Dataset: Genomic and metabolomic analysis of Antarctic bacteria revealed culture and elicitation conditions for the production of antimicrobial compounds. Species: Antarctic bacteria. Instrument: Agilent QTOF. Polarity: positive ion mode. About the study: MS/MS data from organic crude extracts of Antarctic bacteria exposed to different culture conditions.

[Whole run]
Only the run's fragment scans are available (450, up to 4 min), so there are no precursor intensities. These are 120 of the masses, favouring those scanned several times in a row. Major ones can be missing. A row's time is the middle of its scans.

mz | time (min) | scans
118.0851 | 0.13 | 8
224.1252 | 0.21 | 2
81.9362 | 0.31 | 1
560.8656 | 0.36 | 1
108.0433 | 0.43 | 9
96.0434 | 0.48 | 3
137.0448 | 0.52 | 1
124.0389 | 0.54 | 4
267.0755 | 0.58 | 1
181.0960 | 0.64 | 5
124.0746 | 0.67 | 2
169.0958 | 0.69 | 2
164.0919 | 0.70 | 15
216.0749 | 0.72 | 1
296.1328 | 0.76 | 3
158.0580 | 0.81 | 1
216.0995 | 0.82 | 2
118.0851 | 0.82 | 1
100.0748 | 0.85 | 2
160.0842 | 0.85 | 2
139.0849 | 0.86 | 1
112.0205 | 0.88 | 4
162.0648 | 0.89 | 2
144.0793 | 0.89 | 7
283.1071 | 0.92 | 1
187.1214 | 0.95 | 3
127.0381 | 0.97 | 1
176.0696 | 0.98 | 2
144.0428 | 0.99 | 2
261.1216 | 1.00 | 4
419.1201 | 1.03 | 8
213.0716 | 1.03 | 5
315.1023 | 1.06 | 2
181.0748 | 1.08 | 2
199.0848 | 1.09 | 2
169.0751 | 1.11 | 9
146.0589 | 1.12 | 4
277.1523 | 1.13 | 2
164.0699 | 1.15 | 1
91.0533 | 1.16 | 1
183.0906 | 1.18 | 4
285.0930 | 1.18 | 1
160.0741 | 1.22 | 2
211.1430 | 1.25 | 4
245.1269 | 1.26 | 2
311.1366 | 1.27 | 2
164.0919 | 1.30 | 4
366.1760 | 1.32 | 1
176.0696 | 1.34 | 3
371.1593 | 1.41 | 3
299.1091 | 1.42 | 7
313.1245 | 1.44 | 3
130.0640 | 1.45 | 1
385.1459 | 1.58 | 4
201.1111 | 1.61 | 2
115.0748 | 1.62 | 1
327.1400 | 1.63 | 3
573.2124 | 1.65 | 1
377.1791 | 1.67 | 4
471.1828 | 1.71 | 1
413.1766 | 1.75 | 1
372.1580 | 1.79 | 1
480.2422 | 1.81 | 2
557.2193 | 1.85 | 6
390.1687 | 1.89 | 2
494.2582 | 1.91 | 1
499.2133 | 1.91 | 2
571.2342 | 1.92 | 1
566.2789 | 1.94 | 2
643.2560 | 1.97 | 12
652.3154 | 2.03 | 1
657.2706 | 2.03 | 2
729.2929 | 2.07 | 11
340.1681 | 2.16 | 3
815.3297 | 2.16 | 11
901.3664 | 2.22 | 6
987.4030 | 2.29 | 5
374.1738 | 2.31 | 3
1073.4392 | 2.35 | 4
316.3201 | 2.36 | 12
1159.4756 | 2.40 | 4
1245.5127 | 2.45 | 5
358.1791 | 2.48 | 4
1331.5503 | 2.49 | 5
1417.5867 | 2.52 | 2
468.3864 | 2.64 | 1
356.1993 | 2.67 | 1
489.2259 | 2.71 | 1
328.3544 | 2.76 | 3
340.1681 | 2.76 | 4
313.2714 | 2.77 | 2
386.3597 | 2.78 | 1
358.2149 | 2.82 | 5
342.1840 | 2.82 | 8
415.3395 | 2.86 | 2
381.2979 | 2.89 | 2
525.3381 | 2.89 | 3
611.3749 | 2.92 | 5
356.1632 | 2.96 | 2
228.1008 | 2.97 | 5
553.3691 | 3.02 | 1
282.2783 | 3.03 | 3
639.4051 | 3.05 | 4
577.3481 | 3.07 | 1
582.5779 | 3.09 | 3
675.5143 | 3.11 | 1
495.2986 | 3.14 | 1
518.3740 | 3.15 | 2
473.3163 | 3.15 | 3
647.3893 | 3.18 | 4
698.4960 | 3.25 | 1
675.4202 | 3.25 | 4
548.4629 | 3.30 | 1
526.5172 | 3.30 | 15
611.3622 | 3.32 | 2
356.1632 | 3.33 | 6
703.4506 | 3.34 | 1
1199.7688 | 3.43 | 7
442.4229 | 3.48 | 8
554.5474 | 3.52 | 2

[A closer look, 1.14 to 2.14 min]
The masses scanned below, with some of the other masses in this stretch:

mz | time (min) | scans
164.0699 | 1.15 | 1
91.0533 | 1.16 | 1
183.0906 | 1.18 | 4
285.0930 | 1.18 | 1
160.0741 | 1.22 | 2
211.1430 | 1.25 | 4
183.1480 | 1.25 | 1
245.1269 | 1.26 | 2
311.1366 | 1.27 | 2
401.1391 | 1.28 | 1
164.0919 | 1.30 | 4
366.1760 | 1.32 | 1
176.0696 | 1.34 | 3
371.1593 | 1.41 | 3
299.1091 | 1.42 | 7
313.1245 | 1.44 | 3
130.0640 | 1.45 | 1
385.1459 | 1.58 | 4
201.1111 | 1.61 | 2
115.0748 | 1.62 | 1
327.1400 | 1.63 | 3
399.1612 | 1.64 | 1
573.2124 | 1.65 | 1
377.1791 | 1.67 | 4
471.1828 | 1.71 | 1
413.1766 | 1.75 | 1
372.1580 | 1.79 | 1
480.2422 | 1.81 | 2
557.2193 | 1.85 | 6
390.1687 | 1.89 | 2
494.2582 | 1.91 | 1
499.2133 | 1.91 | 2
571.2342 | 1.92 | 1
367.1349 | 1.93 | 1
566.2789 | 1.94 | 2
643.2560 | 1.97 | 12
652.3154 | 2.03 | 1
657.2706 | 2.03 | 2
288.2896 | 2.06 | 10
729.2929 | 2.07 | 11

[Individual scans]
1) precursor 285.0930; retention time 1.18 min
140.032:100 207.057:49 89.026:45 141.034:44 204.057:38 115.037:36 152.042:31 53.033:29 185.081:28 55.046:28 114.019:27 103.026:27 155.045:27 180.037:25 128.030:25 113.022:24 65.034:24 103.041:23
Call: By mass alone: 114.019 C4H4NO3+. Formula: undetermined. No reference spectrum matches.

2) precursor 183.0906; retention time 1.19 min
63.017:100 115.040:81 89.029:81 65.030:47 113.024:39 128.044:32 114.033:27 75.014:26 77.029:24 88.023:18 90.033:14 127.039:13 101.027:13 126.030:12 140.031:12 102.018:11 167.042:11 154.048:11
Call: Best ion formula, uncertain: C12H11N2+. This scan alone may not settle the call. Some main peaks are unassigned, so the spectrum may be mixed.

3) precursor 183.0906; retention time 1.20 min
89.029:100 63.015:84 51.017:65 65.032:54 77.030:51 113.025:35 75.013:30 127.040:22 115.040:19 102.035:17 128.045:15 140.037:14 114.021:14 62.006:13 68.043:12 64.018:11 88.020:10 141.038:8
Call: Best ion formula, uncertain: C12H11N2+. This scan alone may not settle the call. Some main peaks are unassigned, so the spectrum may be mixed.

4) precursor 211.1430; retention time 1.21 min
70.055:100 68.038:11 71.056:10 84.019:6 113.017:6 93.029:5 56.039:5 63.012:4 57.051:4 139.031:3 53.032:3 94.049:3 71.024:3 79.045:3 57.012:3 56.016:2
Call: Best ion formula, uncertain: C11H19N2O2+. This scan alone may not settle the call. Some main peaks are unassigned, so the spectrum may be mixed.

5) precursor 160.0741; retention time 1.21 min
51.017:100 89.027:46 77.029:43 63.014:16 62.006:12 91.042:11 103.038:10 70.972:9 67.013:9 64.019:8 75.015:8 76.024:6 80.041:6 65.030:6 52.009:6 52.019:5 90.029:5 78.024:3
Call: Best ion formula, uncertain: C10H10NO+. Some main peaks are unassigned, so the spectrum may be mixed.

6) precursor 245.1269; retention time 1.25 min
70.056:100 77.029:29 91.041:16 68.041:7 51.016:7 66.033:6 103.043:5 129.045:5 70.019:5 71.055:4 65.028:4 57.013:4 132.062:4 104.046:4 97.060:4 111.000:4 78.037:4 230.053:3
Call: Best ion formula, uncertain: C14H17N2O2+. This scan alone may not settle the call. Some main peaks are unassigned, so the spectrum may be mixed.

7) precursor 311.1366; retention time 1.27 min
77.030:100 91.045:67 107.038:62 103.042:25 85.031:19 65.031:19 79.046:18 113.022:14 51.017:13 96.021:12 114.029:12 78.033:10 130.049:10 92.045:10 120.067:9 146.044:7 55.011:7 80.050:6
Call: Composition C18H19N2O3+; not identified further. This scan alone may not settle the call. Some main peaks are unassigned, so the spectrum may be mixed.

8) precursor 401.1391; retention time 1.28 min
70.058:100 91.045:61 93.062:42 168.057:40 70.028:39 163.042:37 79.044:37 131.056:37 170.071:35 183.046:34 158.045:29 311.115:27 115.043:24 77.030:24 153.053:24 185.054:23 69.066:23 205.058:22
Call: By mass alone: 70.028 C3H4NO+. Formula: undetermined. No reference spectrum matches.

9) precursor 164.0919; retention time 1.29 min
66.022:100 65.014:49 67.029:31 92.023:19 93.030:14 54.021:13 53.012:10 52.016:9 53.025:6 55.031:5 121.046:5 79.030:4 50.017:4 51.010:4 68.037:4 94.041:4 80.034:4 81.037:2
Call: Likely 6-dimethylaminopurine, CN(C)c1ncnc2nc[nH]c12 (C7H9N5, [M+H]+). Confidence 0.88.
Chance of each structure for C7H9N5 [M+H]+:
6-dimethylaminopurine, CN(C)c1ncnc2nc[nH]c12 (88%)
none of these (12%)
Peak formulas, by exact mass:
92.023 = C4H2N3+ loss of C3H8N2
79.030 = C4H3N2+ loss of C3H7N3
67.029 = C3H3N2+ loss of C4H7N3
65.014 = C3HN2+ loss of C4H9N3
53.012 = C2HN2+ loss of C5H9N3

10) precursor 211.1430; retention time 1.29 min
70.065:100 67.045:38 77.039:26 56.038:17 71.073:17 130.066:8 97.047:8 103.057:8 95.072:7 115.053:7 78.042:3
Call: C11H19N2O2+; most likely C11H18N2O2 as [M+H]+. No structure assigned. Confidence 0.76.
Chance of each structure for C11H18N2O2 [M+H]+:
Cyclo(proline-leucine), CC(C)CC1NC(=O)C2CCCN2C1=O (29%)
none of these (71%)
Peak formulas, by exact mass:
130.066 = C9H8N+
115.053 = C9H7+
77.039 = C6H5+ loss of C5H14N2O2
70.065 = C4H8N+ loss of C7H11NO2

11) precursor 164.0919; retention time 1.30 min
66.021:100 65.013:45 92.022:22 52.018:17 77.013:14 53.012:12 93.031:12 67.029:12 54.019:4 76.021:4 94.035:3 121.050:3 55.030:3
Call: Likely 6-dimethylaminopurine, CN(C)c1ncnc2nc[nH]c12 (C7H9N5, [M+H]+). Confidence 0.86.
Chance of each structure for C7H9N5 [M+H]+:
6-dimethylaminopurine, CN(C)c1ncnc2nc[nH]c12 (86%)
none of these (14%)
Peak formulas, by exact mass:
77.013 = C4HN2+ loss of C3H9N3
67.029 = C3H3N2+ loss of C4H7N3
65.013 = C3HN2+ loss of C4H9N3
53.012 = C2HN2+ loss of C5H9N3
52.018 = C3H2N+ loss of C4H8N4

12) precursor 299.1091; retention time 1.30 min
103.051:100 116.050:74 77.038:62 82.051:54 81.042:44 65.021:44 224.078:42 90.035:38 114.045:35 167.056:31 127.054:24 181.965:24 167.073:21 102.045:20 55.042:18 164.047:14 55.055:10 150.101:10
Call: Losses from the precursor: C2H5NO2 to 224.078. By mass alone: 116.050 C8H6N+, 55.055 C4H7+. Formula: undetermined. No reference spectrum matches.

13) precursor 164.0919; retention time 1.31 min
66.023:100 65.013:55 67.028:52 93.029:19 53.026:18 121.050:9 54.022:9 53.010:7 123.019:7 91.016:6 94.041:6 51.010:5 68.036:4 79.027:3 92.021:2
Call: Composition C7H10N5+; not identified further. Confidence 1.00.
Peak formulas, by exact mass:
121.050 = C5H5N4+ loss of C2H5N
94.041 = C4H4N3+ loss of C3H6N2
67.028 = C3H3N2+ loss of C4H7N3
65.013 = C3HN2+ loss of C4H9N3

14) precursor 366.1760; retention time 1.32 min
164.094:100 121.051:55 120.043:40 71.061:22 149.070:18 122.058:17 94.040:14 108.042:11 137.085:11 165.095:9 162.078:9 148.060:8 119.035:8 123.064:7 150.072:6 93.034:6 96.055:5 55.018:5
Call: C16H24N5O5+; most likely C16H23N5O5 as [M+H]+. No structure assigned. Confidence 0.98. Likely class: Purine nucleosides.
Chance of each structure for C16H23N5O5 [M+H]+:
CN(C)c1ncnc2c1ncn2C1OC(CO)C(O)C1OC1CCCO1 (9%)
CCCC(=O)OCC1OC(n2cnc3c(N(C)C)ncnc32)C(O)C1O (in silico) (8%)
CC(C)C(=O)OCC1OC(n2cnc3c(N(C)C)ncnc32)C(O)C1O (in silico) (5%)
none of these (78%)
Peak formulas, by exact mass:
162.078 = C7H8N5+
149.070 = C8H9N2O+
123.064 = C4H11O4+
121.051 = C5H5N4+
120.043 = C7H6NO+
119.035 = C5H3N4+
96.055 = C4H6N3+
94.040 = C4H4N3+
93.034 = C6H5O+
71.061 = C3H7N2+
55.018 = C3H3O+

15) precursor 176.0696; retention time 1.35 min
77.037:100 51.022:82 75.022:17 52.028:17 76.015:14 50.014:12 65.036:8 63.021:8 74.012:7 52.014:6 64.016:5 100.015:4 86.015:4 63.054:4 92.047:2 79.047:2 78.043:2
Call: Composition C10H10NO2+; not identified further. Another ion of the same compound would help confirm this. Some main peaks are unassigned, so the spectrum may be mixed.

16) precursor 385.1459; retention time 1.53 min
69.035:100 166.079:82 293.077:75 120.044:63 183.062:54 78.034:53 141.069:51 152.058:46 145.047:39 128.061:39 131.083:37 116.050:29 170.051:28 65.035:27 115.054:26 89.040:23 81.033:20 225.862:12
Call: By mass alone: 115.054 C9H7+, 78.034 C5H4N+, 69.035 C4H5O+. Formula: undetermined. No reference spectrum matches.

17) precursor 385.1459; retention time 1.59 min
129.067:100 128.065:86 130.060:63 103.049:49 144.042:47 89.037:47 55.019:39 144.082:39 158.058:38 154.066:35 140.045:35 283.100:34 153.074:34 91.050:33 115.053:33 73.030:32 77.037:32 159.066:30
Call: Formula: undetermined. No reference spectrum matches.

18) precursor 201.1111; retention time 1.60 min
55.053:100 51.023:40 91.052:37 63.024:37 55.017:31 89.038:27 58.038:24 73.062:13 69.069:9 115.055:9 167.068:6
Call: Losses from the precursor: C6H10O4 to 55.053. By mass alone: 69.069 C5H9+, 55.053 C4H7+, 55.017 C3H3O+. Formula: undetermined. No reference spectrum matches.

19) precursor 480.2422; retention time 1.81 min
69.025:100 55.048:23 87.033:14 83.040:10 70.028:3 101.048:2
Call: Best ion formula, uncertain: C21H38NO11+. Another ion of the same compound would help confirm this. Some main peaks are unassigned, so the spectrum may be mixed.

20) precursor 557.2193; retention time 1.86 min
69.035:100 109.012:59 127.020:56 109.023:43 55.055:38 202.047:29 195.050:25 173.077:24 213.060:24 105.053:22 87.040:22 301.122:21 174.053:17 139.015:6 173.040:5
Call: By mass alone: 105.053 C4H9O3+, 55.055 C4H7+. Formula: undetermined. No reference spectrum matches.

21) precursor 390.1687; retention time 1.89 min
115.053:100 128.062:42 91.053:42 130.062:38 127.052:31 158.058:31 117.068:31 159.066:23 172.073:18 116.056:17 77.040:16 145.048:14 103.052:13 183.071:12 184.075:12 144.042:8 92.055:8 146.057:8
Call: Candidate ion formulas, none certain: C24H24NO4+, score 0.69. Under C24H24NO4+: fragments: 184.075 C12H10NO+, 159.066 C7H11O4+, 145.048 C6H9O4+, 127.052 C10H7+, 117.068 C9H9+, 115.053 C9H7+, 103.052 C8H7+, 91.053 C7H7+, 77.040 C6H5+. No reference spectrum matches.

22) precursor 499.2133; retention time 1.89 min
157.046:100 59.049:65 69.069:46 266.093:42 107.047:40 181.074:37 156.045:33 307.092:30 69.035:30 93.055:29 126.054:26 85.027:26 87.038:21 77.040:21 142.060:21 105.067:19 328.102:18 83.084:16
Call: By mass alone: 83.084 C6H11+, 69.069 C5H9+, 59.049 C3H7O+. Formula: undetermined. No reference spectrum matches.

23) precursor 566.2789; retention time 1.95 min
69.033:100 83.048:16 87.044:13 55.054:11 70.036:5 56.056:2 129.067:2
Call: C25H44NO13+; most likely C25H40O13 as [M+NH4]+. No structure assigned. Confidence 0.90.
Chance of each structure for C25H40O13 [M+NH4]+:
COC(=O)CC(C)OC(=O)CC(C)OC(=O)CC(C)OC(=O)CC(C)OC(=O)CC(C)OC(=O)CC(C)O (in silico) (20%)
none of these (80%)
Peak formulas, by exact mass:
87.044 = C4H7O2+
83.048 = C5H7O+
69.033 = C4H5O+
55.054 = C4H7+

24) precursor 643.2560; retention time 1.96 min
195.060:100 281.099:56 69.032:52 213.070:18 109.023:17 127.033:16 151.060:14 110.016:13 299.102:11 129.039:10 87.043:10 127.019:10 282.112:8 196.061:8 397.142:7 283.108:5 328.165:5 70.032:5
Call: By mass alone: 87.043 C4H7O2+. Formula: undetermined. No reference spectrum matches.

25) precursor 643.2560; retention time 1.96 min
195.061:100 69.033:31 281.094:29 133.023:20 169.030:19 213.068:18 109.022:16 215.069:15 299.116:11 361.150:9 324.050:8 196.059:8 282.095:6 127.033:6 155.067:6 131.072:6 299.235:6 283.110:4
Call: Best ion formula, uncertain: C28H44NaO15+. Confidence 0.54.
Chance of each structure for C28H44O15 [M+Na]+:
CC(O)CC(=O)OC(C)CC(=O)OC(C)CC(=O)OC(C)CC(=O)OC(C)CC(=O)OC(C)CC(=O)OC(C)CC(=O)O (43%)
none of these (57%)
Peak formulas, by exact mass:
361.150 = C16H25O9+
195.061 = C8H12NaO4+
155.067 = C6H12NaO3+
69.033 = C4H5O+

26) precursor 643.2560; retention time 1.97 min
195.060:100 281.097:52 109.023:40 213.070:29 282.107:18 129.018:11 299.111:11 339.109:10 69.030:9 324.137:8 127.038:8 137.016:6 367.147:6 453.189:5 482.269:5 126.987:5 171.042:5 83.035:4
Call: Best ion formula, uncertain: C28H44NaO15+. Confidence 0.54.
Chance of each structure for C28H44O15 [M+Na]+:
CC(O)CC(=O)OC(C)CC(=O)OC(C)CC(=O)OC(C)CC(=O)OC(C)CC(=O)OC(C)CC(=O)OC(C)CC(=O)O (43%)
none of these (57%)
Peak formulas, by exact mass:
339.109 = C16H19O8+
213.070 = C17H9+
195.060 = C8H12NaO4+
129.018 = C5H5O4+
127.038 = C6H7O3+
69.030 = C2H6NaO+

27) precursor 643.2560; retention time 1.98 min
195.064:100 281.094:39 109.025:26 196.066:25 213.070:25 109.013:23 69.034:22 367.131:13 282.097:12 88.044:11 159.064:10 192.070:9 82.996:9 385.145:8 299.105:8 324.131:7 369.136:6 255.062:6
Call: Best ion formula, uncertain: C28H44NaO15+. Confidence 0.54.
Chance of each structure for C28H44O15 [M+Na]+:
CC(O)CC(=O)OC(C)CC(=O)OC(C)CC(=O)OC(C)CC(=O)OC(C)CC(=O)OC(C)CC(=O)OC(C)CC(=O)O (43%)
none of these (57%)
Peak formulas, by exact mass:
213.070 = C17H9+
195.064 = C10H11O4+
109.025 = C4H6NaO2+
109.013 = C2H5O5+
69.034 = C4H5O+

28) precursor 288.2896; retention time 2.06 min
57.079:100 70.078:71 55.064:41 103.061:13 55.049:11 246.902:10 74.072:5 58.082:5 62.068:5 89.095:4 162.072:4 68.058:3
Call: Best ion formula, uncertain: C17H38NO2+. This scan alone may not settle the call. Some main peaks are unassigned, so the spectrum may be mixed.

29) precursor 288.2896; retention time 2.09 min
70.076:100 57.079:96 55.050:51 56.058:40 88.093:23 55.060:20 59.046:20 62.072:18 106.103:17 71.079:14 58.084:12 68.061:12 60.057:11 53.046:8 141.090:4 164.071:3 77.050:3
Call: Composition C17H38NO2+; not identified further. This scan alone may not settle the call. Some main peaks are unassigned, so the spectrum may be mixed.

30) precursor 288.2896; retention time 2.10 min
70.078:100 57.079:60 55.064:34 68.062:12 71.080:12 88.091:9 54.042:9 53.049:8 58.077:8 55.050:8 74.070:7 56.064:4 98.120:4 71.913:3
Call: Composition C17H38NO2+; not identified further. Confidence 0.96. Likely class: Fatty Acyls. This scan alone may not settle the call.
Chance of each structure for C17H34O2 [M+NH4]+:
Isopropyl myristate, CCCCCCCCCCCCCC(=O)OC(C)C (29%)
hexyl undecanoate, CCCCCCCCCCC(=O)OCCCCCC (5%)
Ethyl pentadecanoate, CCCCCCCCCCCCCCC(=O)OCC (4%)
octyl 7-methyloctanoate, CCCCCCCCOC(=O)CCCCCC(C)C (4%)
none of these (58%)

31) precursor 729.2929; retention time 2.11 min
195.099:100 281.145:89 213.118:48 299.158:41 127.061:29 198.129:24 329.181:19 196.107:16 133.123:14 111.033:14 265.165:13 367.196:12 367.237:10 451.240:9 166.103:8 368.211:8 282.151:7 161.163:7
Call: By mass alone: 161.163 C8H21N2O+, 133.123 C7H17O2+. Formula: undetermined. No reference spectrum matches.

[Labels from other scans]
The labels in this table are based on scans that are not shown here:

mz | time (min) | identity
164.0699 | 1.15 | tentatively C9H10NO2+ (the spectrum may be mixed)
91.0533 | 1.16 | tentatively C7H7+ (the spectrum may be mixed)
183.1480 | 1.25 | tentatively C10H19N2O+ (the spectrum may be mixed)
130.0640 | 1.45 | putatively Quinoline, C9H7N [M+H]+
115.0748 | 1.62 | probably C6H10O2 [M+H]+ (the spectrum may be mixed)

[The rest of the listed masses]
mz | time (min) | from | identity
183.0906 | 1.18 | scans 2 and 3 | tentatively C12H11N2+ (the spectrum may be mixed)
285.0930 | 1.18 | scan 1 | unknown
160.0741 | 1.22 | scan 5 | tentatively C10H10NO+ (the spectrum may be mixed)
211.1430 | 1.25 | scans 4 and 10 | probably C11H18N2O2 [M+H]+
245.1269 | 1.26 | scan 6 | tentatively C14H17N2O2+ (the spectrum may be mixed)
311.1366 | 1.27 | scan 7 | probably C18H19N2O3+ (the spectrum may be mixed)
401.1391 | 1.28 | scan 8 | unknown
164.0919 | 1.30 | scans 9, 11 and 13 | likely 6-dimethylaminopurine, C7H9N5 [M+H]+
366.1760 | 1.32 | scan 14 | probably C16H23N5O5 [M+H]+
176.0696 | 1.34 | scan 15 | probably C10H10NO2+ (the spectrum may be mixed)
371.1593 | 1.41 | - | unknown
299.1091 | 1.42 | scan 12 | unknown
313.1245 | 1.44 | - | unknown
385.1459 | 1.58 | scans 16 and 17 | unknown
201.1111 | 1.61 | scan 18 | unknown
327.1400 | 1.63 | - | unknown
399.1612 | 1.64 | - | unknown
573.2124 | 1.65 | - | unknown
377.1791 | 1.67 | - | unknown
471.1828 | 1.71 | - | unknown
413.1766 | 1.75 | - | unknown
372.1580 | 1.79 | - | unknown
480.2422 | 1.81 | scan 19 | tentatively C21H38NO11+ (the spectrum may be mixed)
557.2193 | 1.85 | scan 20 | unknown
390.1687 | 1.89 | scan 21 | unknown
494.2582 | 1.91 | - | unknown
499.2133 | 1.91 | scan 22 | unknown
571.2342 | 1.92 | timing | probably [M+Na]+ of the molecule that gives 566.2789 (C25H40O13)
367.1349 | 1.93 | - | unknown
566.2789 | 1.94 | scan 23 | probably C25H40O13 [M+NH4]+
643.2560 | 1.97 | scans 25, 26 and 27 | tentatively C28H44NaO15+
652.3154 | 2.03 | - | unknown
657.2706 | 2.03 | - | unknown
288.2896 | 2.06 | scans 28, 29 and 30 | tentatively C17H38NO2+ (the spectrum may be mixed)
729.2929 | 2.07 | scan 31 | unknown

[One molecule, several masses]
- At 1.94 min, 2 masses probably come from one molecule, C25H40O13: 566.2789 [M+NH4]+ and 571.2342 [M+Na]+.